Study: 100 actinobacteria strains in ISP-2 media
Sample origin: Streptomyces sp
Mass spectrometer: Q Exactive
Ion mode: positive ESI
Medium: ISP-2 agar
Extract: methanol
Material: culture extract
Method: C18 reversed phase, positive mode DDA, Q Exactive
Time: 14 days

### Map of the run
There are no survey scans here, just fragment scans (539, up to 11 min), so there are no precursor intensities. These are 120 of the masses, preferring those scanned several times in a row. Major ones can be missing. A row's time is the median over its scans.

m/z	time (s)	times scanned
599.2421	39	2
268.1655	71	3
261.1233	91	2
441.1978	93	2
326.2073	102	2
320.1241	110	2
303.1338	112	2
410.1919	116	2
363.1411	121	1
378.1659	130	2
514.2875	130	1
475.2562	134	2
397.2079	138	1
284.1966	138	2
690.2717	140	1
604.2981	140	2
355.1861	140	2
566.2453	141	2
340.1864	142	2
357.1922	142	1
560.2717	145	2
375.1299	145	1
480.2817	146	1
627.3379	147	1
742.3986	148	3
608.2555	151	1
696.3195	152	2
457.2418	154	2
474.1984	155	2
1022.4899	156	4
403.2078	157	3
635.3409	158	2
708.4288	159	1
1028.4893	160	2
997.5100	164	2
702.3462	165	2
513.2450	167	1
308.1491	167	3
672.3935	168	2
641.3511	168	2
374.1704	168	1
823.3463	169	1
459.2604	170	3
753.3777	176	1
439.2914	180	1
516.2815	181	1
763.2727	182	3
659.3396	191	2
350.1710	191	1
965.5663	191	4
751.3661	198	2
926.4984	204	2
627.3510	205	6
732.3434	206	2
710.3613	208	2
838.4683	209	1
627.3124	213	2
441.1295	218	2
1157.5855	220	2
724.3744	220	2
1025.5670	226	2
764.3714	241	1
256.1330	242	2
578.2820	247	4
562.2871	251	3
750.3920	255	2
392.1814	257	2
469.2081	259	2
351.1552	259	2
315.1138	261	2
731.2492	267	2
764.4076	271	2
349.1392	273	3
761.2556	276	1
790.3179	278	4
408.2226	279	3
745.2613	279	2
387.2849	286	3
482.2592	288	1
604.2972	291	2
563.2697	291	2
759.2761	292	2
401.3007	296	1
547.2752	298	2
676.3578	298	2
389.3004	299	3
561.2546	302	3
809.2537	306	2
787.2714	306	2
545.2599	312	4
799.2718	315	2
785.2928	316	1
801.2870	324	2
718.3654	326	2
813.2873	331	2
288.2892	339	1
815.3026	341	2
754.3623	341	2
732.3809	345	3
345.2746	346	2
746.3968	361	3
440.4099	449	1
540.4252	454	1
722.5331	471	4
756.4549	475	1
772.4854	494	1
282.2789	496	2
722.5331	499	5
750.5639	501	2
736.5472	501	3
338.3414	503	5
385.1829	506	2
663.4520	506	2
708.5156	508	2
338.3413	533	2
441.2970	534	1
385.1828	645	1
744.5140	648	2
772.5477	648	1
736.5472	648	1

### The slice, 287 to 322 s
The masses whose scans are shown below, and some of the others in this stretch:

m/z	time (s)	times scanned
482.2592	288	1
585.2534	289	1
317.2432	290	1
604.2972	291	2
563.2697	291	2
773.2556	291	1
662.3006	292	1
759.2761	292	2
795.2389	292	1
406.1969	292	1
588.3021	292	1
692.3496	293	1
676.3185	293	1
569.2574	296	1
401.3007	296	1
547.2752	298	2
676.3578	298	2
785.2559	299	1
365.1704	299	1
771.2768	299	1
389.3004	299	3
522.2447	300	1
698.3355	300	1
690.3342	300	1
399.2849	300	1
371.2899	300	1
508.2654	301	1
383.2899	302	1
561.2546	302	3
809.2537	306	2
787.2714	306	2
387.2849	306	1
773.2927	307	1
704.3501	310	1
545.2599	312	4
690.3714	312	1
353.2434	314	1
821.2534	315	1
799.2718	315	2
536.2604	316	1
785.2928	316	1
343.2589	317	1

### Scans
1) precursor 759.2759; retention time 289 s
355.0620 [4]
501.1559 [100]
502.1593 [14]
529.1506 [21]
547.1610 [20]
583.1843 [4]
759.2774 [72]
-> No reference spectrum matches. Tentative formulas, best first: C40H43N2O13+ 0.29.

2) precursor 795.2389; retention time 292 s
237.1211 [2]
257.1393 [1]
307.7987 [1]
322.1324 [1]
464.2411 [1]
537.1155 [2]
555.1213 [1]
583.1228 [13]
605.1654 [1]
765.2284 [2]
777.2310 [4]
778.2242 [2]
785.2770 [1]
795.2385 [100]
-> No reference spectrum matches. No formula scored well. Neutral losses: H2O to 777.2310, CH2O to 765.2284.

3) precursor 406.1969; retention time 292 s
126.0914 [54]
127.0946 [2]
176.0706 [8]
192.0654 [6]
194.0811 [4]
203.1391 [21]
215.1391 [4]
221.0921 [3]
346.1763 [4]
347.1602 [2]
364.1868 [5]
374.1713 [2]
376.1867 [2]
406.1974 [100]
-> C20H28N3O6+; most likely C20H27N3O6 as [M+H]+. No structure assigned. Class: Carboxylic acids and derivatives.
Peaks:
406.1974: C20H28N3O6+ (precursor)
376.1867: C19H26N3O5+ (CH2O lost)
374.1713: C19H24N3O5+ (CH4O lost)
364.1868: C18H26N3O5+ (C2H2O lost)
347.1602: C18H23N2O5+ (C2H5NO lost)
346.1763: C18H24N3O4+ (C2H4O2 lost)
221.0921: C11H13N2O3+
215.1391: C10H19N2O3+
203.1391: C9H19N2O3+
194.0811: C10H12NO3+
192.0654: C10H10NO3+
176.0706: C10H10NO2+
126.0914: C7H12NO+

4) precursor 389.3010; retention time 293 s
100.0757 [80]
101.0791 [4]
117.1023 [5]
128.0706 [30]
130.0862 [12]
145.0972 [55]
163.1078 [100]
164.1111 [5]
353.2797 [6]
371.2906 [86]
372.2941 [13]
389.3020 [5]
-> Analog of 3-hydroxytetradecanoyl lysine (CCCCCCCCCCCC(O)CC(=O)NC(CCCCN)C(=O)O); mass difference +15.9949, +O. Ion C20H41N2O5+, neutral C20H40N2O5. The link is tentative.
Peaks:
389.3020: C20H41N2O5+ (precursor)
371.2906: C20H39N2O4+ (H2O lost)
353.2797: C20H37N2O3+ (2 H2O lost)
163.1078: C6H15N2O3+
145.0972: C6H13N2O2+
130.0862: C6H12NO2+
128.0706: C6H10NO2+
117.1023: C5H13N2O+
100.0757: C5H10NO+

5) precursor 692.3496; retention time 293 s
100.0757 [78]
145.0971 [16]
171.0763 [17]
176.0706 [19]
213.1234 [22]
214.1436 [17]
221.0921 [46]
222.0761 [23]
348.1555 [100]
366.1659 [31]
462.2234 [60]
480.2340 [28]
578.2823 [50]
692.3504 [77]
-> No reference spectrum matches. Tentative formulas, best first: C33H50N5O11+ 0.12. Low-mass fragments fit 171.0763 C7H11N2O3+, 145.0971 C6H13N2O2+.

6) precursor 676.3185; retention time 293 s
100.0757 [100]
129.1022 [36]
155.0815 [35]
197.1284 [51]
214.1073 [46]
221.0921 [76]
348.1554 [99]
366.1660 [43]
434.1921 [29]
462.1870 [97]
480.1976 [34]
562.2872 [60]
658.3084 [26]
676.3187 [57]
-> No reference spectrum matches. No formula scored well. Neutral losses: H2O to 658.3084.

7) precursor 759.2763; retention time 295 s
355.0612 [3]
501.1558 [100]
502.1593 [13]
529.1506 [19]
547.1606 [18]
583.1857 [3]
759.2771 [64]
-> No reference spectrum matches. Tentative formulas, best first: C28H47N4O20+ 0.13; C40H43N2O13+ 0.12.

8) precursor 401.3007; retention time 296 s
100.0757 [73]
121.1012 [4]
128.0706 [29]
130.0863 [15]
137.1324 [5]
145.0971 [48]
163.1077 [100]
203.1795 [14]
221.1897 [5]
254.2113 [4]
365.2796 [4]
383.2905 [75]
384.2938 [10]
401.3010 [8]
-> C21H41N2O5+; most likely C21H40N2O5 as [M+H]+. No structure assigned.
Peaks:
401.3010: C21H41N2O5+ (precursor)
383.2905: C21H39N2O4+ (H2O lost)
221.1897: C15H25O+
203.1795: C15H23+
163.1077: C6H15N2O3+
145.0971: C6H13N2O2+
137.1324: C10H17+
130.0863: C6H12NO2+
128.0706: C6H10NO2+
100.0757: C5H10NO+

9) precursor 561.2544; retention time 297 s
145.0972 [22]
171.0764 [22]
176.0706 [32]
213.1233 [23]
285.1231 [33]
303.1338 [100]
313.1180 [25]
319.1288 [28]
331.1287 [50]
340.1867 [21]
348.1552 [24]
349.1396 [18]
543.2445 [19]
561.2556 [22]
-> Level 4: C33H34F2N2O4 | [M+H]+.
Peaks:
561.2556: C33H35F2N2O4+ (precursor)
543.2445: C33H33F2N2O3+ (H2O lost)
348.1552: C23H20F2N+
340.1867: C22H24F2N+
331.1287: C23H17F2+
319.1288: C22H17F2+
313.1180: C17H17N2O4+
303.1338: C16H19N2O4+
176.0706: C10H10NO2+
171.0764: C7H11N2O3+
145.0972: C6H13N2O2+

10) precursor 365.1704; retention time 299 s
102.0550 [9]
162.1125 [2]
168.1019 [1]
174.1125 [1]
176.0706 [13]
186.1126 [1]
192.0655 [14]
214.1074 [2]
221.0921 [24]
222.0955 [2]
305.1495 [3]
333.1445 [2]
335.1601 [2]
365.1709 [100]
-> C18H25N2O6+; most likely C18H24N2O6 as [M+H]+. No structure assigned.
Peaks:
365.1709: C18H25N2O6+ (precursor)
335.1601: C17H23N2O5+ (CH2O lost)
333.1445: C17H21N2O5+ (CH4O lost)
305.1495: C16H21N2O4+ (C2H4O2 lost)
221.0921: C11H13N2O3+
214.1074: C10H16NO4+
192.0655: C10H10NO3+
186.1126: C9H16NO3+
176.0706: C10H10NO2+
174.1125: C8H16NO3+
168.1019: C9H14NO2+
162.1125: C7H16NO3+
102.0550: C4H8NO2+

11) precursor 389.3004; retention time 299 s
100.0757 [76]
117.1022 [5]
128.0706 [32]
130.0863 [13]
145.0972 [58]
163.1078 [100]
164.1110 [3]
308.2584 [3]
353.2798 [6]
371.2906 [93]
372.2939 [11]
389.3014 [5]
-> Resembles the [M+H]+ spectrum of 3-hydroxytetradecanoyl lysine (CCCCCCCCCCCC(O)CC(=O)NC(CCCCN)C(=O)O, m/z 373.3061); the precursor differs by +O. Ion C20H41N2O5+, neutral C20H40N2O5. Most simply an extra oxygen (hydroxylated or oxidized form), position undetermined. The link is tentative.
Peaks:
389.3014: C20H41N2O5+ (precursor)
371.2906: C20H39N2O4+ (H2O lost)
353.2798: C20H37N2O3+ (2 H2O lost)
308.2584: C19H34NO2+
163.1078: C6H15N2O3+
145.0972: C6H13N2O2+
130.0863: C6H12NO2+
128.0706: C6H10NO2+
117.1022: C5H13N2O+
100.0757: C5H10NO+

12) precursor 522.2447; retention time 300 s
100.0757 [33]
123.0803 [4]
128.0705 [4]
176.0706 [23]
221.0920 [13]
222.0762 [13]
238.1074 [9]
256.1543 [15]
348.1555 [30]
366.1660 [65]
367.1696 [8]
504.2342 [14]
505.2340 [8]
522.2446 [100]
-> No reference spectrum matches. Tentative formulas, best first: C25H36N3O9+ 0.53. Top candidate: [M+H]+ of C25H35N3O9. Assuming C25H36N3O9+: assigned ions: 504.2342 C25H34N3O8+, 366.1660 C17H24N3O6+, 348.1555 C17H22N3O5+, 256.1543 C13H22NO4+, 238.1074 C12H16NO4+, 222.0762 C11H12NO4+, 221.0920 C11H13N2O3+, 176.0706 C10H10NO2+, 128.0705 C6H10NO2+, 123.0803 C8H11O+, 100.0757 C5H10NO+. Neutral losses: H2O to 504.2342.

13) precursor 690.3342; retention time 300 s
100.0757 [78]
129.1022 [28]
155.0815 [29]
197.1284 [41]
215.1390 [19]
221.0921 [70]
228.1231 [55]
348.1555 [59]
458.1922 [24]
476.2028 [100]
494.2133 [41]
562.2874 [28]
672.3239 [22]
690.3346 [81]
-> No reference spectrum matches. No formula scored well. Neutral losses: H2O to 672.3239.

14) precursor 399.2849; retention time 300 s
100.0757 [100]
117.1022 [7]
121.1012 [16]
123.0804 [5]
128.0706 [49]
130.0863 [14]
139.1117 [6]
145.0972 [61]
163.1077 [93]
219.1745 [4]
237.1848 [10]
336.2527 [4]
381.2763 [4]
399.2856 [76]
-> Ion formula probably C21H39N2O5+.
Peaks:
399.2856: C21H39N2O5+ (precursor)
381.2763: C21H37N2O4+ (H2O lost)
336.2527: C20H34NO3+ (CH5NO2 lost)
237.1848: C15H25O2+
219.1745: C15H23O+
163.1077: C6H15N2O3+
145.0972: C6H13N2O2+
139.1117: C9H15O+
130.0863: C6H12NO2+
128.0706: C6H10NO2+
123.0804: C8H11O+
121.1012: C9H13+
117.1022: C5H13N2O+
100.0757: C5H10NO+

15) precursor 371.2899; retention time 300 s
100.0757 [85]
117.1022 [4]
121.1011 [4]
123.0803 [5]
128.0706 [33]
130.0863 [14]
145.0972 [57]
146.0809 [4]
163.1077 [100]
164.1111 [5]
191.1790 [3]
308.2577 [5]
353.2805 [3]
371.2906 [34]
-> Appears at about the same time as scan 11, and the two masses fit one molecule, C20H40N2O5, as [M+H]+ there and [M+H-H2O]+ here. So this ion is probably C20H39N2O4+.
Peaks:
371.2906: C20H39N2O4+ (precursor)
353.2805: C20H37N2O3+ (H2O lost)
308.2577: C19H34NO2+ (CH5NO2 lost)
163.1077: C6H15N2O3+
146.0809: C6H12NO3+
145.0972: C6H13N2O2+
130.0863: C6H12NO2+
128.0706: C6H10NO2+
123.0803: C8H11O+
121.1011: C9H13+
117.1022: C5H13N2O+
100.0757: C5H10NO+

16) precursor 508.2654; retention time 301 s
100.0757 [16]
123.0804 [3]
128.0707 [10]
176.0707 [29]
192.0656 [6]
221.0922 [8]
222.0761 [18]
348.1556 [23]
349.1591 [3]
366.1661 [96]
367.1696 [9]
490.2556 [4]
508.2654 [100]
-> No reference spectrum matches. Tentative formulas, best first: C25H38N3O8+ 0.34. Low-mass fragments fit 128.0707 C6H10NO2+, 100.0757 C5H10NO+.

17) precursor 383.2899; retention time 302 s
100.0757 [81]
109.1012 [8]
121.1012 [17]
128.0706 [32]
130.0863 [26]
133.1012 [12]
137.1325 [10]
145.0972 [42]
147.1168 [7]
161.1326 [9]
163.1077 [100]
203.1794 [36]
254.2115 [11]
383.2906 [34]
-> Ion formula probably C21H39N2O4+.
Peaks:
383.2906: C21H39N2O4+ (precursor)
254.2115: C15H28NO2+
203.1794: C15H23+
163.1077: C6H15N2O3+
161.1326: C12H17+
147.1168: C11H15+
145.0972: C6H13N2O2+
137.1325: C10H17+
133.1012: C10H13+
130.0863: C6H12NO2+
128.0706: C6H10NO2+
121.1012: C9H13+
109.1012: C8H13+
100.0757: C5H10NO+

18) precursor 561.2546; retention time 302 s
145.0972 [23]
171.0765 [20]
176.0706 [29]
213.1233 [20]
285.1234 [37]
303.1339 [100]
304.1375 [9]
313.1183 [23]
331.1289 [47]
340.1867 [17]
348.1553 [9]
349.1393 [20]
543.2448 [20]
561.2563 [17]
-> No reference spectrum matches. Tentative formulas, best first: C27H37N4O9+ 0.22. Neutral losses: H2O to 543.2448. Low-mass fragments fit 171.0765 C7H11N2O3+, 145.0972 C6H13N2O2+.

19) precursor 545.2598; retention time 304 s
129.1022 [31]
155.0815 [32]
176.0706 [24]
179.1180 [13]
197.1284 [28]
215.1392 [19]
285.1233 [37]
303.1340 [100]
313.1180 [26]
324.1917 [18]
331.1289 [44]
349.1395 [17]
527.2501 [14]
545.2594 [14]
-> C27H37N4O8+; most likely C27H36N4O8 as [M+H]+. No structure assigned.
Peaks:
545.2594: C27H37N4O8+ (precursor)
527.2501: C27H35N4O7+ (H2O lost)
349.1395: C17H21N2O6+
331.1289: C17H19N2O5+
324.1917: C16H26N3O4+
313.1180: C17H17N2O4+
303.1340: C16H19N2O4+
285.1233: C16H17N2O3+
215.1392: C10H19N2O3+
197.1284: C10H17N2O2+
179.1180: C10H15N2O+
176.0706: C10H10NO2+
155.0815: C7H11N2O2+
129.1022: C6H13N2O+

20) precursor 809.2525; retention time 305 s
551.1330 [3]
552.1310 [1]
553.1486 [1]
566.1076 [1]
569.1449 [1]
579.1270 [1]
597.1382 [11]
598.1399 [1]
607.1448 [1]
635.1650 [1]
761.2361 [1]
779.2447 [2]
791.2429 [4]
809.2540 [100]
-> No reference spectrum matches. No formula scored well. Neutral losses: H2O to 791.2429, CH2O to 779.2447.

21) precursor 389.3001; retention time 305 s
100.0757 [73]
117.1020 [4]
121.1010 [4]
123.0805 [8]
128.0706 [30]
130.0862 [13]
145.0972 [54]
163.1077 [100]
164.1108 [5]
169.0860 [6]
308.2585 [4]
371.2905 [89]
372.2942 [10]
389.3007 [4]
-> Level 3: related to the [M+H]+ ion of 3-hydroxytetradecanoyl lysine, CCCCCCCCCCCC(O)CC(=O)NC(CCCCN)C(=O)O, with +O (+15.9949 Da). Likely C20H40N2O5, observed as [M+H]+. The scaffold is a hypothesis.
Peaks:
389.3007: C20H41N2O5+ (precursor)
371.2905: C20H39N2O4+ (H2O lost)
308.2585: C19H34NO2+
163.1077: C6H15N2O3+
145.0972: C6H13N2O2+
130.0862: C6H12NO2+
128.0706: C6H10NO2+
123.0805: C8H11O+
121.1010: C9H13+
117.1020: C5H13N2O+
100.0757: C5H10NO+

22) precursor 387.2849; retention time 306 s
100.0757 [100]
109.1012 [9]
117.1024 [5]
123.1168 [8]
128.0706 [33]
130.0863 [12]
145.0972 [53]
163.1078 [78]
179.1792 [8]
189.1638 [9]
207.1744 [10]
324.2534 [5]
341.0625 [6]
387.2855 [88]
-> C20H39N2O5+; most likely C20H38N2O5 as [M+H]+. No structure assigned. Class: Carboxylic acids and derivatives.
Peaks:
387.2855: C20H39N2O5+ (precursor)
324.2534: C19H34NO3+ (CH5NO2 lost)
207.1744: C14H23O+
189.1638: C14H21+
179.1792: C13H23+
163.1078: C6H15N2O3+
145.0972: C6H13N2O2+
130.0863: C6H12NO2+
128.0706: C6H10NO2+
123.1168: C9H15+
117.1024: C5H13N2O+
109.1012: C8H13+
100.0757: C5H10NO+

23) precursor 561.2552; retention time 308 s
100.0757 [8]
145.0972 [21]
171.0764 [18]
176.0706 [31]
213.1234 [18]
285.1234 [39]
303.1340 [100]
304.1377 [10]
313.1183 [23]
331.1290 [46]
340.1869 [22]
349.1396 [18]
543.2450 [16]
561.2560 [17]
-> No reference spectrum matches. Tentative formulas, best first: C33H35F2N2O4+ 0.87; C27H37N4O9+ 0.09. Top candidate: [M+H]+ of C33H34F2N2O4. Assuming C33H35F2N2O4+: assigned product ions: 543.2450 C33H33F2N2O3+, 340.1869 C22H24F2N+, 331.1290 C23H17F2+, 313.1183 C17H17N2O4+, 303.1340 C16H19N2O4+, 176.0706 C10H10NO2+, 171.0764 C7H11N2O3+, 145.0972 C6H13N2O2+, 100.0757 C5H10NO+. Neutral losses: H2O to 543.2450.

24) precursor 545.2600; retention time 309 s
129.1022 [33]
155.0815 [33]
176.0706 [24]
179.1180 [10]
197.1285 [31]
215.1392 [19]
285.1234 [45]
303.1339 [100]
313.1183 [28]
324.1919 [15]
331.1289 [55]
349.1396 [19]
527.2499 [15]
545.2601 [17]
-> C27H37N4O8+; most likely C27H36N4O8 as [M+H]+. No structure assigned.
Peaks:
545.2601: C27H37N4O8+ (precursor)
527.2499: C27H35N4O7+ (H2O lost)
349.1396: C17H21N2O6+
331.1289: C17H19N2O5+
324.1919: C16H26N3O4+
313.1183: C17H17N2O4+
303.1339: C16H19N2O4+
285.1234: C16H17N2O3+
215.1392: C10H19N2O3+
197.1285: C10H17N2O2+
179.1180: C10H15N2O+
176.0706: C10H10NO2+
155.0815: C7H11N2O2+
129.1022: C6H13N2O+

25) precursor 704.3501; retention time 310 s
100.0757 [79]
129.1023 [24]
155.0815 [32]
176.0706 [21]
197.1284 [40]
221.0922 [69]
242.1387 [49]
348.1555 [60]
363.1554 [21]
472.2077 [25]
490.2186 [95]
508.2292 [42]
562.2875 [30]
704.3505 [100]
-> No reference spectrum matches. No formula scored well. Low-mass fragments fit 129.1023 C6H13N2O+.

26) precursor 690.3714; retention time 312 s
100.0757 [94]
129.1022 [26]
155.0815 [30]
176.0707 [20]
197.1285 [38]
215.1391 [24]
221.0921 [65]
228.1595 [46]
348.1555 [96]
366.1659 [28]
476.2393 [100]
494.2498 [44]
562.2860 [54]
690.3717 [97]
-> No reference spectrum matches. No formula scored well.

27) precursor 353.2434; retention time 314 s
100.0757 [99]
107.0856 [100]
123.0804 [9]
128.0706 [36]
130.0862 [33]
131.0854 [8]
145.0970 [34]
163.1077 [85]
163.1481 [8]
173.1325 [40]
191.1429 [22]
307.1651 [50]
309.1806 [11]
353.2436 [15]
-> Ion formula probably C19H33N2O4+.
Peaks:
353.2436: C19H33N2O4+ (precursor)
309.1806: C16H25N2O4+ (C3H8 lost)
191.1429: C13H19O+
173.1325: C13H17+
163.1481: C12H19+
163.1077: C6H15N2O3+
145.0970: C6H13N2O2+
131.0854: C10H11+
130.0862: C6H12NO2+
128.0706: C6H10NO2+
123.0804: C8H11O+
107.0856: C8H11+
100.0757: C5H10NO+

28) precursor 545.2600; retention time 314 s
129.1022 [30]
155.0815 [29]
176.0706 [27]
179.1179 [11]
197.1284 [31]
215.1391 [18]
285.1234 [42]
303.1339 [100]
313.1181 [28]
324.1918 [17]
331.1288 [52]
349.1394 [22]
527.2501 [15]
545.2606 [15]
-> C27H37N4O8+; most likely C27H36N4O8 as [M+H]+. No structure assigned.
Peaks:
545.2606: C27H37N4O8+ (precursor)
527.2501: C27H35N4O7+ (H2O lost)
349.1394: C17H21N2O6+
331.1288: C17H19N2O5+
324.1918: C16H26N3O4+
313.1181: C17H17N2O4+
303.1339: C16H19N2O4+
285.1234: C16H17N2O3+
215.1391: C10H19N2O3+
197.1284: C10H17N2O2+
179.1179: C10H15N2O+
176.0706: C10H10NO2+
155.0815: C7H11N2O2+
129.1022: C6H13N2O+

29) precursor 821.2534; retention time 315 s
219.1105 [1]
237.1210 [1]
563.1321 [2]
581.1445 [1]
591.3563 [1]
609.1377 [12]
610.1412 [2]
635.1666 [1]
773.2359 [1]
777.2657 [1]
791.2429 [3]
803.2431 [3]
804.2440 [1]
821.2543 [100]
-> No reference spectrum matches. No formula scored well. Neutral losses: H2O to 803.2431, CH2O to 791.2429.

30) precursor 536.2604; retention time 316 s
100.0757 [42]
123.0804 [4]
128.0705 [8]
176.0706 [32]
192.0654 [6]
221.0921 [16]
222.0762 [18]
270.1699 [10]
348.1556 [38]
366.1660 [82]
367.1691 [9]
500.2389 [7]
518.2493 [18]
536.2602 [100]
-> Ion formula probably C26H38N3O9+.
Peaks:
536.2602: C26H38N3O9+ (precursor)
518.2493: C26H36N3O8+ (H2O lost)
500.2389: C26H34N3O7+ (2 H2O lost)
366.1660: C17H24N3O6+
348.1556: C17H22N3O5+
270.1699: C14H24NO4+
222.0762: C11H12NO4+
221.0921: C11H13N2O3+
192.0654: C10H10NO3+
176.0706: C10H10NO2+
128.0705: C6H10NO2+
123.0804: C8H11O+
100.0757: C5H10NO+

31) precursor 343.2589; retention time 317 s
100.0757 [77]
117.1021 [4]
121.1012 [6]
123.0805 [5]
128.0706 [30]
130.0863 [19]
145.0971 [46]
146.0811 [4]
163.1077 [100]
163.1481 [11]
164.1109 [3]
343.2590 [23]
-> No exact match. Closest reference: FA 12:1 amide of lysine ([M+H]+ 327.2642), shifted by +15.9949 (+O). Ion C18H35N2O4+, neutral C18H34N2O4. Suggests an extra oxygen (hydroxylated or oxidized form). The formula is firmer than the structure.
Peaks:
343.2590: C18H35N2O4+ (precursor)
163.1481: C12H19+
163.1077: C6H15N2O3+
146.0811: C6H12NO3+
145.0971: C6H13N2O2+
130.0863: C6H12NO2+
128.0706: C6H10NO2+
123.0805: C8H11O+
121.1012: C9H13+
117.1021: C5H13N2O+
100.0757: C5H10NO+

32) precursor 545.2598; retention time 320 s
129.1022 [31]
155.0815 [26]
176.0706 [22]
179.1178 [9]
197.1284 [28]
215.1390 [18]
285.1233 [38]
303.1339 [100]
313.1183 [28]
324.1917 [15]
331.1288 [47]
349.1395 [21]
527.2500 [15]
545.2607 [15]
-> C27H37N4O8+; most likely C27H36N4O8 as [M+H]+. No structure assigned.
Peaks:
545.2607: C27H37N4O8+ (precursor)
527.2500: C27H35N4O7+ (H2O lost)
349.1395: C17H21N2O6+
331.1288: C17H19N2O5+
324.1917: C16H26N3O4+
313.1183: C17H17N2O4+
303.1339: C16H19N2O4+
285.1233: C16H17N2O3+
215.1390: C10H19N2O3+
197.1284: C10H17N2O2+
179.1178: C10H15N2O+
176.0706: C10H10NO2+
155.0815: C7H11N2O2+
129.1022: C6H13N2O+

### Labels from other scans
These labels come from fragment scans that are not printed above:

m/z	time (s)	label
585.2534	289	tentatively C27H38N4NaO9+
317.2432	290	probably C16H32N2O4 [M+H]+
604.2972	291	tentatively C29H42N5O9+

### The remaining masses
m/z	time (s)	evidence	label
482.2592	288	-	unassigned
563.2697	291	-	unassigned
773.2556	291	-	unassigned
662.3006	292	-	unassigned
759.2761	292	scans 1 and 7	unassigned
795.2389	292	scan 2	unassigned
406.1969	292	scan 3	probably C20H27N3O6 [M+H]+
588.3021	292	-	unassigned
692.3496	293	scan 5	unassigned
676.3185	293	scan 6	unassigned
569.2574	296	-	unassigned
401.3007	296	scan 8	probably C21H40N2O5 [M+H]+
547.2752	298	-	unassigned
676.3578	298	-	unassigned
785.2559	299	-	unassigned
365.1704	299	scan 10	probably C18H24N2O6 [M+H]+
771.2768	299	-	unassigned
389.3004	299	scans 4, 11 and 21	probably C20H40N2O5 [M+H]+
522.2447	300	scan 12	unassigned
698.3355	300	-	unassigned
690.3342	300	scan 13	unassigned
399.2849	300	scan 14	tentatively C21H39N2O5+
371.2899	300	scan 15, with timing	probably [M+H-H2O]+ of the molecule that gives 389.3004 (C20H40N2O5)
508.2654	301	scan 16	unassigned
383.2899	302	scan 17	tentatively C21H39N2O4+
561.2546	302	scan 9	probably C33H34F2N2O4 [M+H]+
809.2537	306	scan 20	unassigned
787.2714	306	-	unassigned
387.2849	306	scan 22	probably C20H38N2O5 [M+H]+
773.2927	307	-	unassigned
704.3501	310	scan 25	unassigned
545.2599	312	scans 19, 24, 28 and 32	probably C27H36N4O8 [M+H]+
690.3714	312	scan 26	unassigned
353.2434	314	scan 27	tentatively C19H33N2O4+
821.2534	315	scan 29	unassigned
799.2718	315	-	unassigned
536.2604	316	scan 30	tentatively C26H38N3O9+
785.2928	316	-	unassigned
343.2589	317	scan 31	probably C18H34N2O4 [M+H]+

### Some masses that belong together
- At 299 s, 2 masses probably come from one molecule, C20H40N2O5: 389.3004 [M+H]+ and 371.2899 [M+H-H2O]+.